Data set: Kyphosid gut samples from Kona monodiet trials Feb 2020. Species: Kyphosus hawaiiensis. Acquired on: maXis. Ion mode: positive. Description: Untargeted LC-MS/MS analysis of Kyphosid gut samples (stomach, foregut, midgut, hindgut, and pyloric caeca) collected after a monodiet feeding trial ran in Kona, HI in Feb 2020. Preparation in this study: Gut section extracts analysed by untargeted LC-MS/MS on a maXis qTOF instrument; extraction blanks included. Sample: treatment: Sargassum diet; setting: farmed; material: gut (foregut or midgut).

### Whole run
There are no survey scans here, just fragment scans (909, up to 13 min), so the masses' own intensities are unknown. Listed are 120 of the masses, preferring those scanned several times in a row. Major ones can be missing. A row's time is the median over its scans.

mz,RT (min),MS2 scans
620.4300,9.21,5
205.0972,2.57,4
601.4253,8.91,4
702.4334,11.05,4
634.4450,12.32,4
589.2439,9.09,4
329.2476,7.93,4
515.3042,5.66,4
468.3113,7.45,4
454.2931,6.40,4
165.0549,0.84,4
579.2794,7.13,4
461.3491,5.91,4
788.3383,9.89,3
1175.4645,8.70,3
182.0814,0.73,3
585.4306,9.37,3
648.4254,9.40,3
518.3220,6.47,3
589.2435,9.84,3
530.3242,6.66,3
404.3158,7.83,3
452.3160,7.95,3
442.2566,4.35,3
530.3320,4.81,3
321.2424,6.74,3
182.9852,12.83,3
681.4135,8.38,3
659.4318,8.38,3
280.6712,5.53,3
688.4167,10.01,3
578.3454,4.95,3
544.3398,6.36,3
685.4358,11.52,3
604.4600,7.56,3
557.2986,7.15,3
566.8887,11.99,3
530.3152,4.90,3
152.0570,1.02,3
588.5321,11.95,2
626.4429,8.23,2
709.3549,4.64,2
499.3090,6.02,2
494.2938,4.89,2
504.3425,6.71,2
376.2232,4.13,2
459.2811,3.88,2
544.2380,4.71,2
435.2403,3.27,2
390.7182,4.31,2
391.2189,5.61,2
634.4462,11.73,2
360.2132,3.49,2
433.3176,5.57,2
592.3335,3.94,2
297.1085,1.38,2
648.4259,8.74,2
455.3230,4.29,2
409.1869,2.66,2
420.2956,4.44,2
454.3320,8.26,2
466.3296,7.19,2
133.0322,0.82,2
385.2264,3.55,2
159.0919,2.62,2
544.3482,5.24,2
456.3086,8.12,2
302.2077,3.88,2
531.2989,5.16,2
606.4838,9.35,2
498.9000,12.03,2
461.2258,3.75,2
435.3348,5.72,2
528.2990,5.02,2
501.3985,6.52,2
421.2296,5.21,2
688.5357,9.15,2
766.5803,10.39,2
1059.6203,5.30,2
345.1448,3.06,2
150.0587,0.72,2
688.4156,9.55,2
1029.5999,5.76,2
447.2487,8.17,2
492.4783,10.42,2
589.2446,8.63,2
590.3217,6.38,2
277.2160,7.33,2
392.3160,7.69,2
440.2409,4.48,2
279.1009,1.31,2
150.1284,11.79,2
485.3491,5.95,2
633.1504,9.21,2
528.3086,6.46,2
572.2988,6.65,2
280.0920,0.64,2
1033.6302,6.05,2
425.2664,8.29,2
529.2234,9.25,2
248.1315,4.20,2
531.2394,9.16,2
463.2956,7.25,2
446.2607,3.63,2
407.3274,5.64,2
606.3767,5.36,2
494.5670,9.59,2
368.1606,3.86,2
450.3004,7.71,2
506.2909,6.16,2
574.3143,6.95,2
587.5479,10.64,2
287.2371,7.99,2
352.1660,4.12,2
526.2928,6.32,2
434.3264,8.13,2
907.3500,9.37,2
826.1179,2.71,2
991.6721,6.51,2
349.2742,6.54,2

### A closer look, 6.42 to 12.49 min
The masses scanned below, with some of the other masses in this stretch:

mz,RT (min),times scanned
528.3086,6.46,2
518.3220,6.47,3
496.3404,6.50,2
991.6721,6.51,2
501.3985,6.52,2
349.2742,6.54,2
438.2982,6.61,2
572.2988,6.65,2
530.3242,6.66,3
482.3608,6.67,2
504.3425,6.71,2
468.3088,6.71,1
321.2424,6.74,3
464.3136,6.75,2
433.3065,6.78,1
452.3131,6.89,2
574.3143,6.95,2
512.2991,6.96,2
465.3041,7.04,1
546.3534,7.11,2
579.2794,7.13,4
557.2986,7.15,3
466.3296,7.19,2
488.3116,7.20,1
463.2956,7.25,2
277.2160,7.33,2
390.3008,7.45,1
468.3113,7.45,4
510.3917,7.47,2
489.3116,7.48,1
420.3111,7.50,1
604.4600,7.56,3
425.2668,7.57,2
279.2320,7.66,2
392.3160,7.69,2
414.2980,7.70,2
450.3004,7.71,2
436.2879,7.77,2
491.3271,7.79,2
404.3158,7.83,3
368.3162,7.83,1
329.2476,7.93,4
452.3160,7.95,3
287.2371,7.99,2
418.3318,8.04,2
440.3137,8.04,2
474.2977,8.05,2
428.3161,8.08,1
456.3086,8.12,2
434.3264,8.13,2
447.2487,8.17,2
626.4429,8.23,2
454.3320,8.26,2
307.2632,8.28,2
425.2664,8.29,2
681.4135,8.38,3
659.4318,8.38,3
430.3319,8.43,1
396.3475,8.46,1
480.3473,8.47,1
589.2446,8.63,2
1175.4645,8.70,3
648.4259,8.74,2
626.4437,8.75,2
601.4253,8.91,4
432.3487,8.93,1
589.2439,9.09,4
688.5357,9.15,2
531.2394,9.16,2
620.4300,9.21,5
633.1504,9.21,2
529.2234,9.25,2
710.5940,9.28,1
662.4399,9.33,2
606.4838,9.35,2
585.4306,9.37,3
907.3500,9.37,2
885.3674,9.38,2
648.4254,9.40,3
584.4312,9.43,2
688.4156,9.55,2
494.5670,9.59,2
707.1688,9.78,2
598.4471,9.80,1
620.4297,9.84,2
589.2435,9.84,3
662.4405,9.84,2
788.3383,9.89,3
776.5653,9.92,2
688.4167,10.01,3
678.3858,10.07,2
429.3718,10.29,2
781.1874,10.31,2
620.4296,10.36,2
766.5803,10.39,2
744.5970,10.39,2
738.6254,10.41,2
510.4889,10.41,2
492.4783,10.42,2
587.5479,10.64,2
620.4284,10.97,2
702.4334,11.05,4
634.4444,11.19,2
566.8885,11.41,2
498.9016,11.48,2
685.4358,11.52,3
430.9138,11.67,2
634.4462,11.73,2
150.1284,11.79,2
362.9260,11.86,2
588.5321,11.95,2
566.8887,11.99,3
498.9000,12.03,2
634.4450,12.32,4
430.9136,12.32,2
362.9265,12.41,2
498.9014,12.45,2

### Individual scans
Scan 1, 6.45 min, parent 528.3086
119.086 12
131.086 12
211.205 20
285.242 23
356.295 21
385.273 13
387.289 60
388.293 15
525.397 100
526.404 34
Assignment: LPE 22:5, C27H46NO7P, [M+H]+; lysophosphatidylethanolamine by its class-specific fragments. Double-bond position and branching are not determined.
Assigned peaks:
  385.273 C18H42O6P+ (loss of C9H5NO)
  356.295 C24H38NO+ (loss of C3H9O6P)
  131.086 C10H11+
  119.086 C9H11+

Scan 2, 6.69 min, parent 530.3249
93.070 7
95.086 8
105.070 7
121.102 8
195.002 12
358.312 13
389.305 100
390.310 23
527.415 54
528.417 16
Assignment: Level 3: LPE 22:4 | C27H48NO7P | [M+H]+.
Assigned peaks:
  358.312 C24H40NO+ (loss of C3H9O6P)
  121.102 C9H13+
  105.070 C8H9+
  95.086 C7H11+
  93.070 C7H9+

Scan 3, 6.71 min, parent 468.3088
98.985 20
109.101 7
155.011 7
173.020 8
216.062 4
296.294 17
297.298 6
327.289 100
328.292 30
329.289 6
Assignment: Lipid: LPE 17:0 (C22H46NO7P, [M+H]+). Branching and the place of the chain on the backbone are not determined.
Assigned peaks:
  155.011 C3H8O5P+
  109.101 C8H13+
  98.985 H4O4P+

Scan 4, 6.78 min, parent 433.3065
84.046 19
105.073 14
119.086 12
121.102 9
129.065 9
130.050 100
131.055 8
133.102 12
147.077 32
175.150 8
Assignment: [M+H]+ of FA 20:4 amide of glutamine, C25H40N2O4; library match, given at the level the spectrum supports.
Assigned peaks:
  175.150 C13H19+
  147.077 C5H11N2O3+
  133.102 C10H13+
  130.050 C5H8NO3+
  129.065 C5H9N2O2+
  121.102 C9H13+
  119.086 C9H11+
  84.046 C4H6NO+

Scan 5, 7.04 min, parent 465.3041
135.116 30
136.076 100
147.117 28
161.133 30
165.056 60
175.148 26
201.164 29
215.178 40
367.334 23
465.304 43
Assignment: Low-mass fragments fit 161.133 C12H17+, 147.117 C11H15+, 136.076 C8H10NO+. Commonly read as 136.076 (tyrosine immonium), though other structures fit. No formula scored well. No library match.

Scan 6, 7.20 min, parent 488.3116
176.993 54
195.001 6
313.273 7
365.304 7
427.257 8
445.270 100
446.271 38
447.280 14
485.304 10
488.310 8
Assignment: [M+Na]+ of LPE O-18:1, C23H48NO6P. Another ion of the same compound would help confirm this.
Assigned peaks:
  488.310 C23H48NNaO6P+ precursor
  445.270 C21H43NaO6P+ (loss of C2H5N)
  365.304 C21H42NaO3+ (loss of C2H6NO3P)
  176.993 C3H7NaO5P+

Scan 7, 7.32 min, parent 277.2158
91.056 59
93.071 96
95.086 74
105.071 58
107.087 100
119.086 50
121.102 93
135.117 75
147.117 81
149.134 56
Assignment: Ion formula C18H29O2+; adduct and structure open.
Assigned peaks:
  147.117 C11H15+ (loss of C7H14O2)
  135.117 C10H15+ (loss of C8H14O2)
  121.102 C9H13+ (loss of C9H16O2)
  119.086 C9H11+ (loss of C9H18O2)
  107.087 C8H11+ (loss of C10H18O2)
  105.071 C8H9+ (loss of C10H20O2)
  95.086 C7H11+ (loss of C11H18O2)
  93.071 C7H9+ (loss of C11H20O2)

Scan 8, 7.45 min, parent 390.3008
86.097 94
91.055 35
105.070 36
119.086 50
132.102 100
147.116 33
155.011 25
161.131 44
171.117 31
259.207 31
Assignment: Level 3: C24H39NO3 | [M+H]+ | FA 18:4 amide of leucine or isomer.
Assigned peaks:
  259.207 C18H27O+ (loss of C6H13NO2)
  171.117 C13H15+
  132.102 C6H14NO2+
  119.086 C9H11+
  105.070 C8H9+
  91.055 C7H7+
  86.097 C5H12N+

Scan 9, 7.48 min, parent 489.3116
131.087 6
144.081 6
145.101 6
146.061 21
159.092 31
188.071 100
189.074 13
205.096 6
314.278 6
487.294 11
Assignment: [M+H]+ of FA 20:5 amide of tryptophan, C31H40N2O3; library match, given at the level the spectrum supports. Belongs to N-acyl amide.
Assigned peaks:
  188.071 C11H10NO2+
  159.092 C10H11N2+
  146.061 C9H8NO+
  145.101 C11H13+
  144.081 C10H10N+
  131.087 C10H11+

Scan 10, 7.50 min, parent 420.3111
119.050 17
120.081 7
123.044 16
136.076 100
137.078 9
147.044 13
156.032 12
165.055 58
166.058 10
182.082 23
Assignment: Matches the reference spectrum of Tyr-C16:0. Formula C25H41NO4, ion [M+H]+, structure CCCCCCCCCCCCCCCC(=O)NC(Cc1ccc(O)cc1)C(=O)O. Branching and double-bond position are not determined by this spectrum.
Assigned peaks:
  182.082 C9H12NO3+
  165.055 C9H9O3+
  147.044 C9H7O2+
  136.076 C8H10NO+
  123.044 C7H7O2+
  119.050 C8H7O+

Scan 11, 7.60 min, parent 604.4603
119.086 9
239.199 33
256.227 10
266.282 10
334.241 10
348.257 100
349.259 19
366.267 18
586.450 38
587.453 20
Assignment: Tentatively CCCCCC=CCCCCCCC(O)C(=O)NC(CS(=O)(=O)O)C(O)CCCCCCCCCCCCCCC or a related isomer (C33H65NO6S, [M+H]+). Class: Fatty Acyls.
Assigned peaks:
  586.450 C33H64NO5S+ (loss of H2O)
  348.257 C18H38NO3S+
  256.227 C15H30NO2+
  119.086 C9H11+

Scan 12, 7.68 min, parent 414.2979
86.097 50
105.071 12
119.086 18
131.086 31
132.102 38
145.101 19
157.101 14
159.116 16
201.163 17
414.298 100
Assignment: C24H41NNaO3+; most likely C24H41NO3 as [M+Na]+. No structure assigned. Another ion of the same compound would help confirm this.
Assigned peaks:
  414.298 C24H41NNaO3+ precursor
  157.101 C12H13+
  145.101 C11H13+
  132.102 C6H14NO2+
  131.086 C10H11+
  119.086 C9H11+
  105.071 C8H9+
  86.097 C5H12N+

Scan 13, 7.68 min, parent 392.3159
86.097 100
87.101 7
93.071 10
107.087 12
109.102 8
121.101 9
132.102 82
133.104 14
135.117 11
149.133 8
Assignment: Comes out with scan 12, and the two masses fit one molecule, C24H41NO3, as [M+Na]+ there and [M+H]+ here. That would make the ion C24H42NO3+.
Assigned peaks:
  149.133 C11H17+
  135.117 C10H15+
  132.102 C6H14NO2+
  121.101 C9H13+
  109.102 C8H13+
  107.087 C8H11+
  86.097 C5H12N+

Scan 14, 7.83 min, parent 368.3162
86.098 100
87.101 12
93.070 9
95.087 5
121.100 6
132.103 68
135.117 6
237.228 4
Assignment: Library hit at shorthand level: FA 16:1 amide of leucine | C22H41NO3 | [M+H]+. Double-bond position and branching are not determined. (N-acyl amide).
Assigned peaks:
  135.117 C10H15+
  132.103 C6H14NO2+
  93.070 C7H9+

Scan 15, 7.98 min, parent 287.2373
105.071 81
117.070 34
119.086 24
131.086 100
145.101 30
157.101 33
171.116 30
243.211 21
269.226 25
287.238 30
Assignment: Ion formula C20H31O+; adduct and structure open.
Assigned peaks:
  287.238 C20H31O+ precursor
  243.211 C18H27+ (loss of C2H4O)
  157.101 C12H13+ (loss of C8H18O)
  145.101 C11H13+ (loss of C9H18O)
  131.086 C10H11+ (loss of C10H20O)
  119.086 C9H11+ (loss of C11H20O)
  117.070 C9H9+ (loss of C11H22O)
  105.071 C8H9+ (loss of C12H22O)

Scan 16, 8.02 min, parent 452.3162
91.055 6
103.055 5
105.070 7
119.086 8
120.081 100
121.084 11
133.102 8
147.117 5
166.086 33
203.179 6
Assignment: C29H42NO3+; most likely C29H41NO3 as [M+H]+. No structure assigned.
Assigned peaks:
  166.086 C9H12NO2+
  147.117 C11H15+
  133.102 C10H13+
  120.081 C8H10N+
  119.086 C9H11+
  105.070 C8H9+
  103.055 C8H7+
  91.055 C7H7+

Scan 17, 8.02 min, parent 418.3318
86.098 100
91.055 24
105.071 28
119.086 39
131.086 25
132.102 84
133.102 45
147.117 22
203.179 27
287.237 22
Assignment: C26H44NO3+; most likely C26H43NO3 as [M+H]+. No structure assigned. Class: Carboxylic acids and derivatives.
Assigned peaks:
  287.237 C20H31O+ (loss of C6H13NO2)
  203.179 C15H23+
  147.117 C11H15+
  133.102 C10H13+
  132.102 C6H14NO2+
  131.086 C10H11+
  119.086 C9H11+
  105.071 C8H9+
  91.055 C7H7+
  86.098 C5H12N+

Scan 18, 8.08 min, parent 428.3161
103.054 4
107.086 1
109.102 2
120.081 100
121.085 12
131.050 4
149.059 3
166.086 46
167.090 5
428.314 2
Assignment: A weak lead: FA 18:2 amide of phenylalanine, C27H41NO3, [M+H]+.
Assigned peaks:
  428.314 C27H42NO3+ precursor
  166.086 C9H12NO2+
  120.081 C8H10N+
  103.054 C8H7+

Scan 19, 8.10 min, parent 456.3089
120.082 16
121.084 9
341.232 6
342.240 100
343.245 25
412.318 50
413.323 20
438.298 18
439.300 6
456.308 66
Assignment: Ion formula C26H43NNaO4+; adduct and structure open. Another ion of the same compound would help confirm this.

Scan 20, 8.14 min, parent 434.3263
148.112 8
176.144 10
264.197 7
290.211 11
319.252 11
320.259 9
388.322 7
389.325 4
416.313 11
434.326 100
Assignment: Ion formula C26H44NO4+; adduct and structure open. A better scan would help confirm this.
Assigned peaks:
  434.326 C26H44NO4+ precursor
  388.322 C25H42NO2+ (loss of CH2O2)
  320.259 C20H34NO2+ (loss of C6H10O2)
  319.252 C20H33NO2+•
  264.197 C16H26NO2+ (loss of C10H18O2)
  176.144 C12H18N+
  148.112 C10H14N+

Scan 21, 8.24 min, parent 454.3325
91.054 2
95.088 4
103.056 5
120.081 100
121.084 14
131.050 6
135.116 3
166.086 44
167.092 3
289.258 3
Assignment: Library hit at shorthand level: FA 20:3 amide of phenylalanine | C29H43NO3 | [M+H]+. Double-bond position and branching are not determined.
Assigned peaks:
  166.086 C9H12NO2+
  131.050 C9H7O+
  120.081 C8H10N+
  91.054 C7H7+

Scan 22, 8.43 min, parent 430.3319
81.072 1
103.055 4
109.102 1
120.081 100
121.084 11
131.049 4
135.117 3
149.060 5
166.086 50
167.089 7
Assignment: C27H44NO3+; most likely C27H43NO3 as [M+H]+. No structure assigned. Class: Carboxylic acids and derivatives.
Assigned peaks:
  166.086 C9H12NO2+
  149.060 C9H9O2+
  120.081 C8H10N+
  103.055 C8H7+

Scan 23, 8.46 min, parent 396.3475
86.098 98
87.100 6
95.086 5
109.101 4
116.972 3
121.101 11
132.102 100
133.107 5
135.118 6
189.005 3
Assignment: A weak lead: FA 18:1 amide of leucine, C24H45NO3, [M+H]+. The call may need more than this one scan.
Assigned peaks:
  132.102 C6H14NO2+
  121.101 C9H13+
  95.086 C7H11+
  86.098 C5H12N+

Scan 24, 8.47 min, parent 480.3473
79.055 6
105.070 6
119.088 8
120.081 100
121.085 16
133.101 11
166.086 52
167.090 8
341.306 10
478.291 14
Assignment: C31H46NO3+; most likely C31H45NO3 as [M+H]+. No structure assigned.
Assigned peaks:
  341.306 C21H41O3+ (loss of C10H5N)
  166.086 C9H12NO2+
  133.101 C10H13+
  120.081 C8H10N+
  105.070 C8H9+
  79.055 C6H7+

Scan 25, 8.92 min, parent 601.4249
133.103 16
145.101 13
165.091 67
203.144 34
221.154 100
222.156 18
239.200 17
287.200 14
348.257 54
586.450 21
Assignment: Ion formula C40H57O4+; adduct and structure open. Class: Prenol lipids.
Assigned peaks:
  239.200 C15H27O2+
  221.154 C14H21O2+
  203.144 C14H19O+
  165.091 C10H13O2+
  145.101 C11H13+

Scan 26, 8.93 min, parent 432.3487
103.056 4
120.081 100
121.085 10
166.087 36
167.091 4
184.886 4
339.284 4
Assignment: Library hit: CCCCCCCCCCCCCCCCCC(=O)NC(Cc1ccccc1)C(=O)O; C27H45NO3; [M+H]+. Branching and double-bond position are not determined by this spectrum.
Assigned peaks:
  166.087 C9H12NO2+
  120.081 C8H10N+

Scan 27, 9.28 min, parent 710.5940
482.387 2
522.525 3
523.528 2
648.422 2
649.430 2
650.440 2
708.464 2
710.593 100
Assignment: Ion formula probably C42H80NO7+.

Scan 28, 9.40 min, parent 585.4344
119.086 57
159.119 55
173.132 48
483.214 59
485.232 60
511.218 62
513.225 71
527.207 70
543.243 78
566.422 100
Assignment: Low-mass fragments fit 119.086 C9H11+. No formula scored well. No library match.

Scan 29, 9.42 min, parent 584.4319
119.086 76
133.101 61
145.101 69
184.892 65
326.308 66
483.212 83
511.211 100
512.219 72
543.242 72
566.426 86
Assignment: Ion formula probably C36H58NO5+. Much of the strong signal is not assigned to this ion.

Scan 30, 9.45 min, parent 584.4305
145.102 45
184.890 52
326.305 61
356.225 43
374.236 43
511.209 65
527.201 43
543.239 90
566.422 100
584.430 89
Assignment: Neutral losses: H2O to 566.422. Low-mass fragments fit 145.102 C11H13+. No formula scored well. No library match.

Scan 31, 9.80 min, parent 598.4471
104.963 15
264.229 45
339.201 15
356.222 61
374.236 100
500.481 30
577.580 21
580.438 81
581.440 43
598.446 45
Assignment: Ion formula probably C32H65NNaO5S+.

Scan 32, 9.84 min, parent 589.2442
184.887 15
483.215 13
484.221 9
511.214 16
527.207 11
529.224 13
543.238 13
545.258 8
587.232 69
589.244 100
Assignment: Ion formula probably C35H33N4O5+.

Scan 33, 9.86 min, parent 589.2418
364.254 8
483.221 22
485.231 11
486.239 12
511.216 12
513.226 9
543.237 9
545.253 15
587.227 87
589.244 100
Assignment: Neutral losses: CO2 to 545.253, CH2O2 to 543.237. No formula scored well. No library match.

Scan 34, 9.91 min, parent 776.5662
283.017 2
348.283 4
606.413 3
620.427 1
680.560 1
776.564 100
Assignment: Probably HexCer 37:3;O3, C43H79NO9, as [M+Na]+. Another ion of the same compound would help confirm this.
Assigned peaks:
  776.564 C43H79NNaO9+ precursor
  680.560 C42H75NNaO4+ (loss of CH4O5)
  620.427 C34H61NaO8+•
  606.413 C33H59NaO8+•
  348.283 C26H36+•

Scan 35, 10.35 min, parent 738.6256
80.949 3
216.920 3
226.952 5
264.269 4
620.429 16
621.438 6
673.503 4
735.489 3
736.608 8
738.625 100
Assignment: Ion formula probably C44H84NO7+. A better scan would help confirm this.

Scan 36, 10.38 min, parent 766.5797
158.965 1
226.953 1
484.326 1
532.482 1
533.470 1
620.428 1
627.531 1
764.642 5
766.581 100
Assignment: Ion formula C42H81NNaO9+; adduct and structure open. Another ion of the same compound would help confirm this.

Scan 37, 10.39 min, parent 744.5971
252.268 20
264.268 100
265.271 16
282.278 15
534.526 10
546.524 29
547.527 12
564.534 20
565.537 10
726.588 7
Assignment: Ion formula C42H82NO9+; adduct and structure open.

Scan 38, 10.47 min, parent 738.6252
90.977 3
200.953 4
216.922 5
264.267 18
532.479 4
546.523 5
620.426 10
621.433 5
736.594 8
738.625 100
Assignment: Ion formula probably C44H84NO7+.

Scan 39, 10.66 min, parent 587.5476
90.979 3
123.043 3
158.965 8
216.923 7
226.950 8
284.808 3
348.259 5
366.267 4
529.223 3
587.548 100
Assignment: Reads as inorganic or metal-containing ion. A better scan would help confirm this.

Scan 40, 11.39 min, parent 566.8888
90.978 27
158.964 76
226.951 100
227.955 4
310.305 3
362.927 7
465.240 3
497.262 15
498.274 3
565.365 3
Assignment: Reads as salt cluster ion.

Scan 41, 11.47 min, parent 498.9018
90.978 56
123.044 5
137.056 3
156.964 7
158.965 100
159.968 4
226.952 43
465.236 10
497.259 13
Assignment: Reads as salt cluster ion.

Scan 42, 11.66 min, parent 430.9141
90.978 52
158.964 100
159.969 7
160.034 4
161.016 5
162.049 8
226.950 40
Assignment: Reads as salt cluster ion.

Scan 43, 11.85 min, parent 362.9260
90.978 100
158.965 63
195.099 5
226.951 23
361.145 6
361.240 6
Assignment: Reads as salt cluster ion.

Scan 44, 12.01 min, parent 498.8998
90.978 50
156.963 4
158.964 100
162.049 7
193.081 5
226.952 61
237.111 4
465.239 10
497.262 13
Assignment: Reads as salt cluster ion.

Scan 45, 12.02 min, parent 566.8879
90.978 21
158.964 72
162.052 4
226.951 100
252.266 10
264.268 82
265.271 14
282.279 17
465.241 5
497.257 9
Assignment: Reads as salt cluster ion.

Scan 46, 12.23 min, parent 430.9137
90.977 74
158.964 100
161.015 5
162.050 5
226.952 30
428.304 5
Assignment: Reads as salt cluster ion.

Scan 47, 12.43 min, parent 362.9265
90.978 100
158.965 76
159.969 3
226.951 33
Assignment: Reads as salt cluster ion.

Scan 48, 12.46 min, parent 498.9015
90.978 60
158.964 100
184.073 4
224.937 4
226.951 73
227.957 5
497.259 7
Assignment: Reads as salt cluster ion.

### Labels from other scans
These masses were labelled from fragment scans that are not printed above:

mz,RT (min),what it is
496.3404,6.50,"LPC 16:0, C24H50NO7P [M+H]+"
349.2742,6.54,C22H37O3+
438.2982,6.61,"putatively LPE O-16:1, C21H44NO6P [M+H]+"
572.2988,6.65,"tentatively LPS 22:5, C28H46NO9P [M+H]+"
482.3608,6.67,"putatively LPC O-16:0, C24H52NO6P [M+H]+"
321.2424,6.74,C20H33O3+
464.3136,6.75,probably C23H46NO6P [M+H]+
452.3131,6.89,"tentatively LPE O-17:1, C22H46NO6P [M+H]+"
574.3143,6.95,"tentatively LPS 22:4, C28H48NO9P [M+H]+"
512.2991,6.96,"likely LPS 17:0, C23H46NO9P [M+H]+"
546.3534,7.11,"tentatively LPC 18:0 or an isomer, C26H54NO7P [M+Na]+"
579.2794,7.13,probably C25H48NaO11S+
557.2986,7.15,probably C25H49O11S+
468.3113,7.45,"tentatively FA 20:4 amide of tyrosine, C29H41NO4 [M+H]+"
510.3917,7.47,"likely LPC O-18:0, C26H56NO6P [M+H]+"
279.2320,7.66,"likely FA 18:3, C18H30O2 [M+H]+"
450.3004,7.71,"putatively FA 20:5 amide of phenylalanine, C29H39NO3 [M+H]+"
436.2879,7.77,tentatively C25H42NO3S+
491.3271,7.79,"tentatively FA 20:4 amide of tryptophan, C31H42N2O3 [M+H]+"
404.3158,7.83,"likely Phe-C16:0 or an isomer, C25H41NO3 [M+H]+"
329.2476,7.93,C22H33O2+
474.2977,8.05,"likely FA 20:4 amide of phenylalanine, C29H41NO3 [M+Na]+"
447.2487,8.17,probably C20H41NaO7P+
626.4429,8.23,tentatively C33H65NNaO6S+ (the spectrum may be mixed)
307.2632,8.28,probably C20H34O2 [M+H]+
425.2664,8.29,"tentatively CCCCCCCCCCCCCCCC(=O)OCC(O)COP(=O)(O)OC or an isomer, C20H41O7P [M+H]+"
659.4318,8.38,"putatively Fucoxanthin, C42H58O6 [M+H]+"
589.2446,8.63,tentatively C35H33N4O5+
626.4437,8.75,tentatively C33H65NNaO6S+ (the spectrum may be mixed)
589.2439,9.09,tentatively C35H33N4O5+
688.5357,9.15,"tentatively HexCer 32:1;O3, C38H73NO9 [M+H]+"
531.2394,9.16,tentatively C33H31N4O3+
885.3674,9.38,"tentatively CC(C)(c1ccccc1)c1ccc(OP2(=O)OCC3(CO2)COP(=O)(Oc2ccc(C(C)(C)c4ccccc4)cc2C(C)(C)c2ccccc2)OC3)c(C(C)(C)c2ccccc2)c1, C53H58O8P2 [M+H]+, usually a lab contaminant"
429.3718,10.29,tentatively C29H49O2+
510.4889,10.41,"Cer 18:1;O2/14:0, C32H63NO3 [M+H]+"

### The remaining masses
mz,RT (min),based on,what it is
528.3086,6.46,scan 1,"LPE 22:5, C27H46NO7P [M+H]+"
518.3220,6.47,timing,probably [M+Na]+ of the molecule that gives 496.3404 (LPC 16:0)
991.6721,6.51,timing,probably [2M+H]+ of the molecule that gives 496.3404 (LPC 16:0)
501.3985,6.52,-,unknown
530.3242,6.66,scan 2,"LPE 22:4, C27H48NO7P [M+H]+"
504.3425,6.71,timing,probably [M+Na]+ of the molecule that gives 482.3608 (putatively LPC O-16:0)
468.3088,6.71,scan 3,"LPE 17:0, C22H46NO7P [M+H]+"
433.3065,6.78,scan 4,"putatively FA 20:4 amide of glutamine, C25H40N2O4 [M+H]+"
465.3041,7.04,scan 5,unknown
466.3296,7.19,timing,probably [M+H]+ of the molecule that gives 488.3116 (likely LPE O-18:1)
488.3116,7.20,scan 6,"likely LPE O-18:1, C23H48NO6P [M+Na]+"
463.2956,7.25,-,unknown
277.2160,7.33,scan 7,C18H29O2+
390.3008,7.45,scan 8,"tentatively FA 18:4 amide of leucine or an isomer, C24H39NO3 [M+H]+"
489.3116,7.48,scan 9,"putatively FA 20:5 amide of tryptophan, C31H40N2O3 [M+H]+"
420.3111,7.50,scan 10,"putatively Tyr-C16:0 or an isomer, C25H41NO4 [M+H]+"
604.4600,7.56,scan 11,"tentatively CCCCCC=CCCCCCCC(O)C(=O)NC(CS(=O)(=O)O)C(O)CCCCCCCCCCCCCCC or an isomer, C33H65NO6S [M+H]+"
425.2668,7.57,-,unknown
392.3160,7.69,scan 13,probably C24H41NO3 [M+H]+
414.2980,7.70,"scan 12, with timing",probably [M+Na]+ of the molecule that gives 392.3160 (C24H41NO3)
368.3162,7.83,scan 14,"putatively FA 16:1 amide of leucine, C22H41NO3 [M+H]+"
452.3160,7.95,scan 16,probably C29H41NO3 [M+H]+
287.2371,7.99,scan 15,C20H31O+
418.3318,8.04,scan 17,probably C26H43NO3 [M+H]+
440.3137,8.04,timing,probably [M+Na]+ of the molecule that gives 418.3318 (C26H43NO3)
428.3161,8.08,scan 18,"tentatively FA 18:2 amide of phenylalanine, C27H41NO3 [M+H]+"
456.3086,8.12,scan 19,probably C26H43NNaO4+
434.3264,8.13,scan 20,probably C26H44NO4+
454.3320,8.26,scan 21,"putatively FA 20:3 amide of phenylalanine, C29H43NO3 [M+H]+"
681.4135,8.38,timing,probably [M+Na]+ of the molecule that gives 659.4318 (putatively Fucoxanthin)
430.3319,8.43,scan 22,probably C27H43NO3 [M+H]+
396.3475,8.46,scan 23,"tentatively FA 18:1 amide of leucine, C24H45NO3 [M+H]+"
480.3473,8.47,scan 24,probably C31H45NO3 [M+H]+
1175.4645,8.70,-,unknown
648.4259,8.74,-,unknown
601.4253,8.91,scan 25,C40H57O4+
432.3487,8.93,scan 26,"putatively CCCCCCCCCCCCCCCCCC(=O)NC(Cc1ccccc1)C(=O)O or an isomer, C27H45NO3 [M+H]+"
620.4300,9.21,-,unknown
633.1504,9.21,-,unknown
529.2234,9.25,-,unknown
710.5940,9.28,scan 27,tentatively C42H80NO7+
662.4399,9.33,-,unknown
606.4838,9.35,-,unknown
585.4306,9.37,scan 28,unknown
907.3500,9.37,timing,"probably [M+Na]+ of the molecule that gives 885.3674 (C53H58O8P2), usually a lab contaminant"
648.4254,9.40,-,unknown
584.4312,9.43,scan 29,tentatively C36H58NO5+ (the spectrum may be mixed)
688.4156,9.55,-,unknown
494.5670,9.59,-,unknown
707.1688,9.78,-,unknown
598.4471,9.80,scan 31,tentatively C32H65NNaO5S+
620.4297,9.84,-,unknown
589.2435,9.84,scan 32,tentatively C35H33N4O5+
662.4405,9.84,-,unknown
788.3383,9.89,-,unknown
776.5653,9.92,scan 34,"likely HexCer 37:3;O3, C43H79NO9 [M+Na]+"
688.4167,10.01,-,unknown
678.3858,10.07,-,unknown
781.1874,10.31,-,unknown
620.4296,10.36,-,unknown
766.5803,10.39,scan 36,probably C42H81NNaO9+
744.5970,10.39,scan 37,probably C42H82NO9+
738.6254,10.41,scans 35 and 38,tentatively C44H84NO7+
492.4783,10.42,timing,probably [M+H-H2O]+ of the molecule that gives 510.4889 (Cer 18:1;O2/14:0)
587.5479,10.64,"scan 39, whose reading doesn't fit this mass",unknown
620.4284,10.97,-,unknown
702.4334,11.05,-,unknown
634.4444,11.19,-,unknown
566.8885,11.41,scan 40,probably a salt cluster ion
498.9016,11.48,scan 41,probably a salt cluster ion
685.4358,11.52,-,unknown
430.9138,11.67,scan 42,probably a salt cluster ion
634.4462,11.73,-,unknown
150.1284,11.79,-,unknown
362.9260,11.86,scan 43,probably a salt cluster ion
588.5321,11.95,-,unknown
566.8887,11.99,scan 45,probably a salt cluster ion
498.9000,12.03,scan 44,probably a salt cluster ion
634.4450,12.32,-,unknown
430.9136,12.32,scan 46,probably a salt cluster ion
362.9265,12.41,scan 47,probably a salt cluster ion
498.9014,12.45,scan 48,probably a salt cluster ion

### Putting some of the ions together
- At 6.50 min, 3 masses probably come from one molecule, LPC 16:0 (C24H50NO7P): 496.3404 [M+H]+, 518.3220 [M+Na]+ and 991.6721 [2M+H]+.
- At 6.67 min, 2 masses probably come from one molecule, putatively LPC O-16:0 (C24H52NO6P): 482.3608 [M+H]+ and 504.3425 [M+Na]+.
- At 7.20 min, 2 masses probably come from one molecule, likely LPE O-18:1 (C23H48NO6P): 488.3116 [M+Na]+ and 466.3296 [M+H]+.
- At 7.69 min, 2 masses probably come from one molecule, C24H41NO3: 392.3160 [M+H]+ and 414.2980 [M+Na]+.
- At 8.04 min, 2 masses probably come from one molecule, C26H43NO3: 418.3318 [M+H]+ and 440.3137 [M+Na]+.
- At 8.38 min, 2 masses probably come from one molecule, putatively Fucoxanthin (C42H58O6): 659.4318 [M+H]+ and 681.4135 [M+Na]+.
- At 9.38 min, 2 masses probably come from one molecule, tentatively CC(C)(c1ccccc1)c1ccc(OP2(=O)OCC3(CO2)COP(=O)(Oc2ccc(C(C)(C)c4ccccc4)cc2C(C)(C)c2ccccc2)OC3)c(C(C)(C)c2ccccc2)c1 (C53H58O8P2), usually a lab contaminant: 885.3674 [M+H]+ and 907.3500 [M+Na]+.
- At 10.41 min, 2 masses probably come from one molecule, Cer 18:1;O2/14:0 (C32H63NO3): 510.4889 [M+H]+ and 492.4783 [M+H-H2O]+.